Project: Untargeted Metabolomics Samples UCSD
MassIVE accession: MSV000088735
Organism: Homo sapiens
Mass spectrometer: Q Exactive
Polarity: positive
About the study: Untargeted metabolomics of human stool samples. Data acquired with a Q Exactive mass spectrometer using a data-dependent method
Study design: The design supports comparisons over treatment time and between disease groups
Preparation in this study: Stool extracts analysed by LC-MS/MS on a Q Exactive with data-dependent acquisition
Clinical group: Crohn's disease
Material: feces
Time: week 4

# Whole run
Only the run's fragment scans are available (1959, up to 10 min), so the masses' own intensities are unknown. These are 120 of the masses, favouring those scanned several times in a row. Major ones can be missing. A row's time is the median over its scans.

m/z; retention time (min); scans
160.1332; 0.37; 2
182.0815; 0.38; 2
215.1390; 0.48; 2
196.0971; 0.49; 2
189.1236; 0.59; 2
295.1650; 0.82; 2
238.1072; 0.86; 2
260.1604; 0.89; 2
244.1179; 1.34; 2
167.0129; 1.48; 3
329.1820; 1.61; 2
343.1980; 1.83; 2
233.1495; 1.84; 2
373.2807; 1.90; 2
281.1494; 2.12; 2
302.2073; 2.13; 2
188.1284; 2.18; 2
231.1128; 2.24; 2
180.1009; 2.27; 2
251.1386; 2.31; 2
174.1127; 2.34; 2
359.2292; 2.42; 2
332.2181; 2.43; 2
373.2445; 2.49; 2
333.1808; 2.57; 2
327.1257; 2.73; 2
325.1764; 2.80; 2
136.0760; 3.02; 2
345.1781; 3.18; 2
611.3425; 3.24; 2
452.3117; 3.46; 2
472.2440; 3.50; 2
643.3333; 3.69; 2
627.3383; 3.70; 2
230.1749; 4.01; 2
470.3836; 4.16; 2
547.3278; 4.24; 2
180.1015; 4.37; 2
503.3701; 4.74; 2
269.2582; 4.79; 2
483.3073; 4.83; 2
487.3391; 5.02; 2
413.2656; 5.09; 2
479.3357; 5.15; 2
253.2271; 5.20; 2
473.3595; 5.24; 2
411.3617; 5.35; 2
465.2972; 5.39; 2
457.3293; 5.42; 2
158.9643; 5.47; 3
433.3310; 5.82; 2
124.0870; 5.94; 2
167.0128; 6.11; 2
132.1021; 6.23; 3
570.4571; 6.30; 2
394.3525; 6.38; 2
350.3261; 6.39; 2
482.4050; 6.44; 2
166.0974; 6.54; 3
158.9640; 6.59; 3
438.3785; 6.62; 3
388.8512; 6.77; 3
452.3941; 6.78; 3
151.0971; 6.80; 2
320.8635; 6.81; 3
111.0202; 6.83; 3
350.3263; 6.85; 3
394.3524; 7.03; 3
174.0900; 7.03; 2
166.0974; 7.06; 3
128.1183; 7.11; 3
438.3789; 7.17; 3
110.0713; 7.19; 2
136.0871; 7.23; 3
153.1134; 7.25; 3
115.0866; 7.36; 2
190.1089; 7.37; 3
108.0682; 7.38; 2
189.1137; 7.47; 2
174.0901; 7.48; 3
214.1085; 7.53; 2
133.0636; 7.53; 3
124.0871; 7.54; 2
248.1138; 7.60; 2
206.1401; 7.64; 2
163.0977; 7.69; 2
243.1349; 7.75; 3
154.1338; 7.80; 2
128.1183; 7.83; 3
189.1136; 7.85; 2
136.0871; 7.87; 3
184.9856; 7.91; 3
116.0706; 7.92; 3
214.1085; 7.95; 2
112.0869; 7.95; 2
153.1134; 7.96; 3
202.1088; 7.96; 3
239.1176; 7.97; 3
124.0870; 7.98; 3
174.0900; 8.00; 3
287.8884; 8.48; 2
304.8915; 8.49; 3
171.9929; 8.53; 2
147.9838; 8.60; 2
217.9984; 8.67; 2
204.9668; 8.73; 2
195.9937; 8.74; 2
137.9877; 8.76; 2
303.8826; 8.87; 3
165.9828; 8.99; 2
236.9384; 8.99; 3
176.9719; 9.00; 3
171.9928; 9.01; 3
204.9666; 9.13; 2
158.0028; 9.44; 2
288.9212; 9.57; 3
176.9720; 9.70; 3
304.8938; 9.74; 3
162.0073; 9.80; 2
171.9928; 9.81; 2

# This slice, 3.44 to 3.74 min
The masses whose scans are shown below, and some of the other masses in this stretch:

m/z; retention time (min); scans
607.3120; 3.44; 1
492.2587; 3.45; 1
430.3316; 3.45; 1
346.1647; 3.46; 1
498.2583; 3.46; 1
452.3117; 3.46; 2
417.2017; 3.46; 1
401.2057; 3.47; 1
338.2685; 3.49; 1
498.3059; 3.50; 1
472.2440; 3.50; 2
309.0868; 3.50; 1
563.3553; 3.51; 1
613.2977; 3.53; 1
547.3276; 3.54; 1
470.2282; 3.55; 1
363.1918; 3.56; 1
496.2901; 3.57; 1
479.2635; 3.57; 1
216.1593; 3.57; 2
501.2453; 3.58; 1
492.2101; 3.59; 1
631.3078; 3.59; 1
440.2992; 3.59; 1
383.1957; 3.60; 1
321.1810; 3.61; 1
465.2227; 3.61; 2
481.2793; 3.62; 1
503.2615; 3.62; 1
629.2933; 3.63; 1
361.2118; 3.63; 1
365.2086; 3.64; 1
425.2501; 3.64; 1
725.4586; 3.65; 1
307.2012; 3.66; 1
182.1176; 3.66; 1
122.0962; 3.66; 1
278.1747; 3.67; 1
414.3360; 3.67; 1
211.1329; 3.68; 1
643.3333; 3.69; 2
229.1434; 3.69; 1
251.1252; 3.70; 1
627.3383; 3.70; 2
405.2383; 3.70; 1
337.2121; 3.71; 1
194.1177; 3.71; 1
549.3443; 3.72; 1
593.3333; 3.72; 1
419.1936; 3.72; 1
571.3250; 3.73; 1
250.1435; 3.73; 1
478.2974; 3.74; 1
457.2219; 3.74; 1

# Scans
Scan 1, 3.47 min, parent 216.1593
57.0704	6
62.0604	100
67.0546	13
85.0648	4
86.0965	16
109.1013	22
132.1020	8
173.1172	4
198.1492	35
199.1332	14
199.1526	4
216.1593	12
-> The ion is C11H22NO3+.
Peaks:
57.0704 C4H9+ (C7H13NO3 lost)
62.0604 C2H8NO+ (C9H14O2 lost)
67.0546 C5H7+ (C6H15NO3 lost)
85.0648 C5H9O+ (C6H13NO2 lost)
86.0965 C5H12N+ (C6H10O3 lost)
109.1013 C8H13+ (C3H9NO3 lost)
132.1020 C6H14NO2+ (C5H8O lost)
198.1492 C11H20NO2+ (H2O lost)
199.1332 C11H19O3+ (NH3 lost)
216.1593 C11H22NO3+ precursor

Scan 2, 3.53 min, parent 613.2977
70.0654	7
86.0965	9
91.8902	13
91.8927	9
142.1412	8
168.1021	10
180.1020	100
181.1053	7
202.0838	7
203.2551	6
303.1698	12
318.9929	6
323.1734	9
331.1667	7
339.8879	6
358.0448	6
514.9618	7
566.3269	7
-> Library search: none. No confident formula. Fragments with one fitting formula: 168.1021 C9H14NO2+, 86.0965 C5H12N+, 70.0654 C4H8N+.

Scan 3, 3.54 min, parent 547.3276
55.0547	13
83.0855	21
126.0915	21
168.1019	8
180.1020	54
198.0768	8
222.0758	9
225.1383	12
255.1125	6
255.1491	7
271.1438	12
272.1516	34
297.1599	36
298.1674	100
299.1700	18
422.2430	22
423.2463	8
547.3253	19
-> Ion C32H43N4O4+, likely [M+H]+ of C32H42N4O4; structure open. A better scan would help confirm this.
Peaks:
55.0547 C4H7+
83.0855 C6H11+
126.0915 C7H12NO+
168.1019 C9H14NO2+
180.1020 C10H14NO2+
198.0768 C9H12NO4+
222.0758 C11H12NO4+
225.1383 C15H17N2+
255.1125 C15H15N2O2+
255.1491 C16H19N2O+
271.1438 C16H19N2O2+
272.1516 C16H20N2O2+•
297.1599 C18H21N2O2+
298.1674 C18H22N2O2+•
422.2430 C25H32N3O3+ (C7H11NO lost)
547.3253 C32H43N4O4+ precursor

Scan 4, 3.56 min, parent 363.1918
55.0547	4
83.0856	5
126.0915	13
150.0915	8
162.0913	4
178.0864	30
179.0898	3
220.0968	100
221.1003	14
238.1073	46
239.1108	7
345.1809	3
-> Ion C19H27N2O5+, likely [M+H]+ of C19H26N2O5; structure open.
Peaks:
83.0856 C6H11+
126.0915 C7H12NO+
150.0915 C9H12NO+
162.0913 C10H12NO+
178.0864 C10H12NO2+ (C9H15NO3 lost)
220.0968 C12H14NO3+ (C7H13NO2 lost)
238.1073 C12H16NO4+ (C7H11NO lost)

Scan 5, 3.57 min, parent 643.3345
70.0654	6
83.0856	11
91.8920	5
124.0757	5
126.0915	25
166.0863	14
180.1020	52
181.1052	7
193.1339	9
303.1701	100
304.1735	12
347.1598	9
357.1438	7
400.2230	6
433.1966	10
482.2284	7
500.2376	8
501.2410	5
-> Ion C33H47N4O9+, likely [M+H]+ of C33H46N4O9; structure open.
Peaks:
70.0654 C4H8N+
83.0856 C6H11+
124.0757 C7H10NO+
126.0915 C7H12NO+
166.0863 C9H12NO2+
180.1020 C10H14NO2+
193.1339 C11H17N2O+
303.1701 C17H23N2O3+
347.1598 C18H23N2O5+
357.1438 C19H21N2O5+
400.2230 C22H30N3O4+
433.1966 C22H29N2O7+
482.2284 C26H32N3O6+ (C7H15NO3 lost)
500.2376 C26H34N3O7+ (C7H13NO2 lost)

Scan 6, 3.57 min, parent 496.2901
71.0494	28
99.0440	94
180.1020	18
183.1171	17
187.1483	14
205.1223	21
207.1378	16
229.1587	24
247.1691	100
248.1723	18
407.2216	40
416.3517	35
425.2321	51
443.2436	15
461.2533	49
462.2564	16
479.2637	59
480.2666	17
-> Ion C26H42NO8+, likely [M+NH4]+ of C26H38O8; structure open.
Peaks:
71.0494 C4H7O+
99.0440 C5H7O2+
180.1020 C10H14NO2+
183.1171 C14H15+
187.1483 C14H19+
205.1223 C13H17O2+
207.1378 C13H19O2+
229.1587 C16H21O+
247.1691 C16H23O2+
407.2216 C26H31O4+
425.2321 C26H33O5+
443.2436 C26H35O6+ (2 H2O + NH3 lost)
461.2533 C26H37O7+ (H2O + NH3 lost)
479.2637 C26H39O8+ (NH3 lost)

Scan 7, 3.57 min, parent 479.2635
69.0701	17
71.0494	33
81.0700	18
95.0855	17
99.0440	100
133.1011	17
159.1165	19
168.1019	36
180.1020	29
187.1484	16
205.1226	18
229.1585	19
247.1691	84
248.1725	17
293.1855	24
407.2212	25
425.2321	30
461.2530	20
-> Elutes with scan 6, and the two masses fit one molecule, C26H38O8, as [M+NH4]+ there and [M+H]+ here. So this ion is probably C26H39O8+.
Peaks:
69.0701 C5H9+
71.0494 C4H7O+
81.0700 C6H9+
95.0855 C7H11+
99.0440 C5H7O2+
133.1011 C10H13+
159.1165 C12H15+
187.1484 C14H19+
205.1226 C13H17O2+
229.1585 C16H21O+
247.1691 C16H23O2+
407.2212 C26H31O4+
425.2321 C26H33O5+ (3 H2O lost)
461.2530 C26H37O7+ (H2O lost)

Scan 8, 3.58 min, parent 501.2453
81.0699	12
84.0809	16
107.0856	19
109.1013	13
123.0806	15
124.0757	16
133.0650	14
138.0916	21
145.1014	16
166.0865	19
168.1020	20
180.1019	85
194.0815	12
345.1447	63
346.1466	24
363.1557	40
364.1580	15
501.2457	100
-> Comes out with scan 6, and the two masses fit one molecule, C26H38O8, as [M+NH4]+ there and [M+Na]+ here. From this scan alone: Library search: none. No confident formula. Fragments with one fitting formula: 166.0865 C9H12NO2+, 145.1014 C11H13+, 138.0916 C8H12NO+, 124.0757 C7H10NO+, 123.0806 C8H11O+, 109.1013 C8H13+, 107.0856 C8H11+, 84.0809 C5H10N+, 81.0699 C6H9+. Commonly read as 84.0809 (lysine or pipecolate immonium), though other structures fit.

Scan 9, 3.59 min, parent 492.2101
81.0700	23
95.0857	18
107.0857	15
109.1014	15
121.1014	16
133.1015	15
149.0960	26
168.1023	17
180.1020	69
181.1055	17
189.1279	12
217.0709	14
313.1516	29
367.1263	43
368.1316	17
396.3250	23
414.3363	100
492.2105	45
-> Ion C25H31N3NaO6+, likely [M+Na]+ of C25H31N3O6; structure open.
Peaks:
81.0700 C6H9+
95.0857 C7H11+
107.0857 C8H11+
109.1014 C8H13+
121.1014 C9H13+
133.1015 C10H13+
149.0960 C10H13O+
168.1023 C9H14NO2+
180.1020 C10H14NO2+
189.1279 C13H17O+
217.0709 C9H13O6+
313.1516 C16H22N2NaO3+ (C9H9NO3 lost)
367.1263 C18H20N2NaO5+ (C7H11NO lost)
492.2105 C25H31N3NaO6+ precursor

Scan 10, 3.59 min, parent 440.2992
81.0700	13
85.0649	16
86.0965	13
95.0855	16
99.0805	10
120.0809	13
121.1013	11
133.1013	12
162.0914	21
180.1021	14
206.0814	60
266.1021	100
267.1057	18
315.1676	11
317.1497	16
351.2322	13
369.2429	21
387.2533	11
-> Best ion formula, uncertain: C24H42NO6+. Likely class: Steroids and steroid derivatives. A better scan would help confirm this.
Peaks:
81.0700 C6H9+
85.0649 C5H9O+
95.0855 C7H11+
99.0805 C6H11O+
121.1013 C9H13+
133.1013 C10H13+
162.0914 C10H12NO+
180.1021 C10H14NO2+
206.0814 C11H12NO3+
315.1676 C15H25NO6+•
351.2322 C24H31O2+
369.2429 C24H33O3+
387.2533 C24H35O4+ (2 H2O + NH3 lost)

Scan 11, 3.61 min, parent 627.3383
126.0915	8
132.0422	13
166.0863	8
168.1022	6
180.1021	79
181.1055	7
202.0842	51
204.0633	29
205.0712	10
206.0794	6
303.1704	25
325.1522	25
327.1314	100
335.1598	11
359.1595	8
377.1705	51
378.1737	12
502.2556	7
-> Ion C33H47N4O8+, likely [M+H]+ of C33H46N4O8; structure open. A better scan would help confirm this.
Peaks:
126.0915 C7H12NO+
166.0863 C9H12NO2+
168.1022 C9H14NO2+
180.1021 C10H14NO2+
303.1704 C17H23N2O3+
325.1522 C16H23NO6+•
327.1314 C15H21NO7+•
335.1598 C17H23N2O5+
359.1595 C19H23N2O5+
377.1705 C19H25N2O6+
502.2556 C26H36N3O7+ (C7H11NO lost)

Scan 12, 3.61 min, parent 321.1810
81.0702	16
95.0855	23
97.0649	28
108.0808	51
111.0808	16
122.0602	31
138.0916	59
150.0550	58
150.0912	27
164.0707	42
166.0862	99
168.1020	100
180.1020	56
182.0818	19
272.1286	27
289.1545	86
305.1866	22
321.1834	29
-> Best ion formula, uncertain: C17H25N2O4+. The call may need more than this one scan.
Peaks:
81.0702 C6H9+
95.0855 C7H11+
97.0649 C6H9O+
108.0808 C7H10N+
111.0808 C7H11O+
122.0602 C7H8NO+ (C10H17NO3 lost)
138.0916 C8H12NO+ (C9H13NO3 lost)
150.0550 C8H8NO2+ (C9H17NO2 lost)
150.0912 C9H12NO+ (C8H13NO3 lost)
164.0707 C9H10NO2+ (C8H15NO2 lost)
166.0862 C9H12NO2+ (C8H13NO2 lost)
168.1020 C9H14NO2+ (C8H11NO2 lost)
180.1020 C10H14NO2+ (C7H11NO2 lost)
182.0818 C9H12NO3+ (C8H13NO lost)
272.1286 C16H18NO3+
289.1545 C16H21N2O3+ (CH4O lost)
321.1834 C17H25N2O4+ precursor

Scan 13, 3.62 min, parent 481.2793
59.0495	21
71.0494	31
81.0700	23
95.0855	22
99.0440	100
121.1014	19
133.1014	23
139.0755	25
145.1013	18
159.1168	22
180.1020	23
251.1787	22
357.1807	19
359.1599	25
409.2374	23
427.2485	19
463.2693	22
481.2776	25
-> Best ion formula, uncertain: C26H41O8+.
Peaks:
59.0495 C3H7O+
71.0494 C4H7O+
81.0700 C6H9+
95.0855 C7H11+
99.0440 C5H7O2+
121.1014 C9H13+
133.1014 C10H13+
139.0755 C8H11O2+
145.1013 C11H13+
159.1168 C12H15+
251.1787 C19H23+
409.2374 C26H33O4+
427.2485 C26H35O5+ (3 H2O lost)
463.2693 C26H39O7+ (H2O lost)
481.2776 C26H41O8+ precursor

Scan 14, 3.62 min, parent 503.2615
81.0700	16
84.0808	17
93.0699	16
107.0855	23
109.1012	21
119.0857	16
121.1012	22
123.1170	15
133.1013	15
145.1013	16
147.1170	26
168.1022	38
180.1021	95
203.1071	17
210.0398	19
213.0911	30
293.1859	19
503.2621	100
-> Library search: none. No confident formula. Fragments with one fitting formula: 168.1022 C9H14NO2+, 147.1170 C11H15+, 145.1013 C11H13+, 133.1013 C10H13+, 123.1170 C9H15+, 121.1012 C9H13+, 119.0857 C9H11+, 109.1012 C8H13+, 107.0855 C8H11+, 93.0699 C7H9+, 84.0808 C5H10N+, 81.0700 C6H9+. Commonly read as 84.0808 (lysine or pipecolate immonium), though other structures fit.

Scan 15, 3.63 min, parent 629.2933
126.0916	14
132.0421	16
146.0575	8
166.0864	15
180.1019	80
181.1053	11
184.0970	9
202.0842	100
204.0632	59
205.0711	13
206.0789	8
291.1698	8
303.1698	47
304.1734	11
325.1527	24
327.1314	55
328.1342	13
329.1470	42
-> Best ion formula, uncertain: C33H42N4NaO7+.
Peaks:
126.0916 C7H12NO+
132.0421 C6H7NNaO+
146.0575 C7H9NNaO+
166.0864 C9H12NO2+
180.1019 C10H14NO2+
184.0970 C9H14NO3+
202.0842 C10H13NNaO2+
204.0632 C9H11NNaO3+
205.0711 C8H13O6+
206.0789 C9H13NNaO3+
291.1698 C16H23N2O3+
303.1698 C17H23N2O3+
325.1527 C17H22N2NaO3+
327.1314 C16H20N2NaO4+
329.1470 C16H22N2NaO4+

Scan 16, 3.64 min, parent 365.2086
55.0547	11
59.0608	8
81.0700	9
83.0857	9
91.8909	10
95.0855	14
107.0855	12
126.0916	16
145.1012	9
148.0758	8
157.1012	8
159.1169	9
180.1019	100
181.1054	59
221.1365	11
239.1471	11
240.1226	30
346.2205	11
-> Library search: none. No confident formula. Fragments with one fitting formula: 159.1169 C12H15+, 157.1012 C12H13+, 145.1012 C11H13+, 126.0916 C7H12NO+, 107.0855 C8H11+, 95.0855 C7H11+, 83.0857 C6H11+, 81.0700 C6H9+, 59.0608 C2H7N2+, 55.0547 C4H7+.

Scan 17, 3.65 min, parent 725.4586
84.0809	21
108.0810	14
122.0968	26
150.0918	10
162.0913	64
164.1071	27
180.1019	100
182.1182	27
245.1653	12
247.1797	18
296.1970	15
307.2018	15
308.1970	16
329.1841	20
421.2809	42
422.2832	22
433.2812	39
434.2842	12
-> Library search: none. No confident formula. Fragments with one fitting formula: 164.1071 C10H14NO+, 150.0918 C9H12NO+, 122.0968 C8H12N+, 108.0810 C7H10N+, 84.0809 C5H10N+. Commonly read as 84.0809 (lysine or pipecolate immonium), though other structures fit.

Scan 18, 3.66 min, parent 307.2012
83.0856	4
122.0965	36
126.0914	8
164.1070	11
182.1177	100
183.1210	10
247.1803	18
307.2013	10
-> Best ion formula, uncertain: C17H27N2O3+.
Peaks:
122.0965 C8H12N+ (C9H15NO3 lost)
126.0914 C7H12NO+ (C10H15NO2 lost)
164.1070 C10H14NO+ (C7H13NO2 lost)
182.1177 C10H16NO2+ (C7H11NO lost)
247.1803 C15H23N2O+ (C2H4O2 lost)
307.2013 C17H27N2O3+ precursor

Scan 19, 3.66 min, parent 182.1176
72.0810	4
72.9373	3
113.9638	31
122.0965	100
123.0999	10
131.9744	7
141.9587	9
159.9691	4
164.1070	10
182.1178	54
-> Ion C10H16NO2+, likely [M+H]+ of C10H15NO2; structure open.
Peaks:
72.0810 C4H10N+ (C6H6O2 lost)
122.0965 C8H12N+ (C2H4O2 lost)
164.1070 C10H14NO+ (H2O lost)
182.1178 C10H16NO2+ precursor
Ranked candidates for C10H15NO2 [M+H]+:
0.13 3-(2,4,5-trimethyl-1H-pyrrol-3-yl)propanoic acid, Cc1[nH]c(C)c(CCC(=O)O)c1C
0.06 3-(3,4,5-trimethyl-1H-pyrrol-2-yl)propanoic acid, Cc1[nH]c(CCC(=O)O)c(C)c1C
0.81 none of these

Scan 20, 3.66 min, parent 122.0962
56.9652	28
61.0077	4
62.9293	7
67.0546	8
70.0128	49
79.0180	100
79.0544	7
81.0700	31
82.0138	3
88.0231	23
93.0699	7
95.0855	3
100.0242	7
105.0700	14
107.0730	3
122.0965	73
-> The ion is C8H12N+. Much of the strong signal is not assigned to this ion.

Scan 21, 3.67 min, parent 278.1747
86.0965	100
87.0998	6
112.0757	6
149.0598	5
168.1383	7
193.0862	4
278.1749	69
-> [M+H]+ of C16H23NO3, probably O=C(CCCCc1ccc(O)c(O)c1)N1CCCCC1. Likely class: Piperidines.
Peaks:
86.0965 C5H12N+ (piece *N1CCCCC1)
112.0757 C6H10NO+ (piece *C(=O)N1CCCCC1)
149.0598 C9H9O2+ (C7H15NO lost)
168.1383 C10H18NO+ (piece *CCCCC(=O)N1CCCCC1)
278.1749 C16H24NO3+ precursor
Ranked candidates for C16H23NO3 [M+H]+:
0.80 O=C(CCCCc1ccc(O)c(O)c1)N1CCCCC1
0.20 none of these

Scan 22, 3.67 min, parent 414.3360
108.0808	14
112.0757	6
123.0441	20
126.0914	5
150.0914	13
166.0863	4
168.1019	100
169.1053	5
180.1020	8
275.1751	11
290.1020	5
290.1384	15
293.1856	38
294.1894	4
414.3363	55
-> Best ion formula, uncertain: C27H44NO2+. Likely class: Steroids and steroid derivatives. A better scan would help confirm this.
Peaks:
108.0808 C7H10N+
112.0757 C6H10NO+
123.0441 C7H7O2+
126.0914 C7H12NO+
150.0914 C9H12NO+
166.0863 C9H12NO2+
168.1019 C9H14NO2+
180.1020 C10H14NO2+
414.3363 C27H44NO2+ precursor
Ranked candidates for C27H43NO2 [M+H]+:
0.13 CC(C)CCCC(C)C1CCC2C3CC(=O)C4=CC(=NO)CCC4(C)C3CCC12C
0.07 CC(C)CCCC(C)C1CCC2C3CC(=O)C4=CNC(=O)CCC4(C)C3CCC12C
0.80 none of these

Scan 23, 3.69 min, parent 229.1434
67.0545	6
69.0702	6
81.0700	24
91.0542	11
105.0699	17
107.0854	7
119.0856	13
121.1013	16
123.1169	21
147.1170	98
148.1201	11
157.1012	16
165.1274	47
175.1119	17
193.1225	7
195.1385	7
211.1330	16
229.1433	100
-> The ion is C12H21O4+.
Peaks:
67.0545 C5H7+ (C7H14O4 lost)
69.0702 C5H9+ (C7H12O4 lost)
81.0700 C6H9+ (C6H12O4 lost)
91.0542 C7H7+
105.0699 C8H9+
107.0854 C8H11+ (C4H10O4 lost)
119.0856 C9H11+
121.1013 C9H13+ (C3H8O4 lost)
123.1169 C9H15+ (C3H6O4 lost)
147.1170 C11H15+
157.1012 C12H13+
165.1274 C11H17O+ (CH2O2 + H2O lost)
175.1119 C12H15O+ (3 H2O lost)
193.1225 C12H17O2+ (2 H2O lost)
211.1330 C12H19O3+ (H2O lost)
229.1433 C12H21O4+ precursor

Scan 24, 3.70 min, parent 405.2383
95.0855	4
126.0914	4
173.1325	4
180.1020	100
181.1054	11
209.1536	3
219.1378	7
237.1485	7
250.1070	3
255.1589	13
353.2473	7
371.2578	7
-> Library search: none. Candidate ion formulas, none certain: C22H33N2O5+ 0.33.

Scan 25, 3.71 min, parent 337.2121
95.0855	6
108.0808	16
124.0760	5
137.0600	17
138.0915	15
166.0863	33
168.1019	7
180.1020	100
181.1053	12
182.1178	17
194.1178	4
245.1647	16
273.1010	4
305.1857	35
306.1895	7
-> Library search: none. Candidate ion formulas, none certain: C18H29N2O4+ 0.64. The first would be C18H28N2O4 as [M+H]+. If C18H29N2O4+: fragments: 305.1857 C17H25N2O3+, 245.1647 C15H21N2O+, 182.1178 C10H16NO2+, 180.1020 C10H14NO2+, 168.1019 C9H14NO2+, 166.0863 C9H12NO2+, 138.0915 C8H12NO+, 137.0600 C8H9O2+, 124.0760 C7H10NO+, 108.0808 C7H10N+, 95.0855 C7H11+. Losses from the precursor: CH4O to 305.1857.

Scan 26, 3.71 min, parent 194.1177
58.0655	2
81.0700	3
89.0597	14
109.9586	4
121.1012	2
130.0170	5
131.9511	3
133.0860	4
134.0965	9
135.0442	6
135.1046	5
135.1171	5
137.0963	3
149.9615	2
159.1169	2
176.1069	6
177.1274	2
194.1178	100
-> The ion is C11H16NO2+.
Peaks:
58.0655 C3H8N+ (C8H8O2 lost)
81.0700 C6H9+ (C5H7NO2 lost)
121.1012 C9H13+ (C2H3NO2 lost)
134.0965 C9H12N+ (C2H4O2 lost)
135.0442 C8H7O2+ (C3H9N lost)
135.1046 C9H13N+•
135.1171 C10H15+ (CHNO2 lost)
137.0963 C9H13O+ (C2H3NO lost)
176.1069 C11H14NO+ (H2O lost)
194.1178 C11H16NO2+ precursor

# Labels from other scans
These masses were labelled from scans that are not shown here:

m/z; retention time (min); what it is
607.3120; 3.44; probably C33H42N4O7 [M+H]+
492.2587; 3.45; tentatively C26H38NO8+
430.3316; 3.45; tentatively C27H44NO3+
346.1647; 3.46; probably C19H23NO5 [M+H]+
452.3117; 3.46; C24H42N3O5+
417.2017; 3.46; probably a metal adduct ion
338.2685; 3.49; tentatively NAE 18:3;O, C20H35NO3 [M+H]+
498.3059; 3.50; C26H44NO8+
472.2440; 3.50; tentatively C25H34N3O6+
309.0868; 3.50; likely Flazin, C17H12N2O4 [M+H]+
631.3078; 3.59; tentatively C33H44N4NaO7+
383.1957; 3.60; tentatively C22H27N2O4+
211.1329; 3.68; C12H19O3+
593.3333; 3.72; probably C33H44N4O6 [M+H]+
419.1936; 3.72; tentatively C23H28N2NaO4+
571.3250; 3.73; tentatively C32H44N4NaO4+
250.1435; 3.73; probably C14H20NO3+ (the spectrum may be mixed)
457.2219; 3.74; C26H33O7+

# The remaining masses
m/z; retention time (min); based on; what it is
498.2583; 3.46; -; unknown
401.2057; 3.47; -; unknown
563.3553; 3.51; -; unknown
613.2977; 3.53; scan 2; unknown
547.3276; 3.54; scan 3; probably C32H42N4O4 [M+H]+
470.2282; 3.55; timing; probably [M+H]+ of the molecule that gives 492.2101 (C25H31N3O6)
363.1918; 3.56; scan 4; probably C19H26N2O5 [M+H]+
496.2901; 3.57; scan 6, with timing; probably [M+NH4]+ of the molecule that gives 479.2635 (C26H38O8)
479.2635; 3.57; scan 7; probably C26H38O8 [M+H]+
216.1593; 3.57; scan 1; C11H22NO3+
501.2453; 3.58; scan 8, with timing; probably [M+Na]+ of the molecule that gives 479.2635 (C26H38O8)
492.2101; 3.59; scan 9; probably C25H31N3O6 [M+Na]+
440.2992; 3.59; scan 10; tentatively C24H42NO6+
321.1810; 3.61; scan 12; tentatively C17H25N2O4+
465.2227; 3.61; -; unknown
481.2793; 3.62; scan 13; tentatively C26H41O8+
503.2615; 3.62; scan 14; unknown
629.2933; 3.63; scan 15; tentatively C33H42N4NaO7+
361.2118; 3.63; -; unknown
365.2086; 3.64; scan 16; unknown
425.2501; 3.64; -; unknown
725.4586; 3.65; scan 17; unknown
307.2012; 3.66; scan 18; tentatively C17H27N2O3+
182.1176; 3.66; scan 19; probably C10H15NO2 [M+H]+
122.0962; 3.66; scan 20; probably C8H12N+ (the spectrum may be mixed)
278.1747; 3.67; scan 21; likely O=C(CCCCc1ccc(O)c(O)c1)N1CCCCC1, C16H23NO3 [M+H]+
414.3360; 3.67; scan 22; tentatively C27H44NO2+
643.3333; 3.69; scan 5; probably C33H46N4O9 [M+H]+
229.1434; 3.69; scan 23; C12H21O4+
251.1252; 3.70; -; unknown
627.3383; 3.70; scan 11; probably C33H46N4O8 [M+H]+
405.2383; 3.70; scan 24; unknown
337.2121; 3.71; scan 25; unknown
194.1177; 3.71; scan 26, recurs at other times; C11H16NO2+ (perhaps background, or a peak's tail)
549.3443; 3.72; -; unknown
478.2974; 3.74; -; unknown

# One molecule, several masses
- At 3.57 min, 3 masses probably come from one molecule, C26H38O8: 479.2635 [M+H]+, 501.2453 [M+Na]+ and 496.2901 [M+NH4]+.
- At 3.59 min, 2 masses probably come from one molecule, C25H31N3O6: 492.2101 [M+Na]+ and 470.2282 [M+H]+.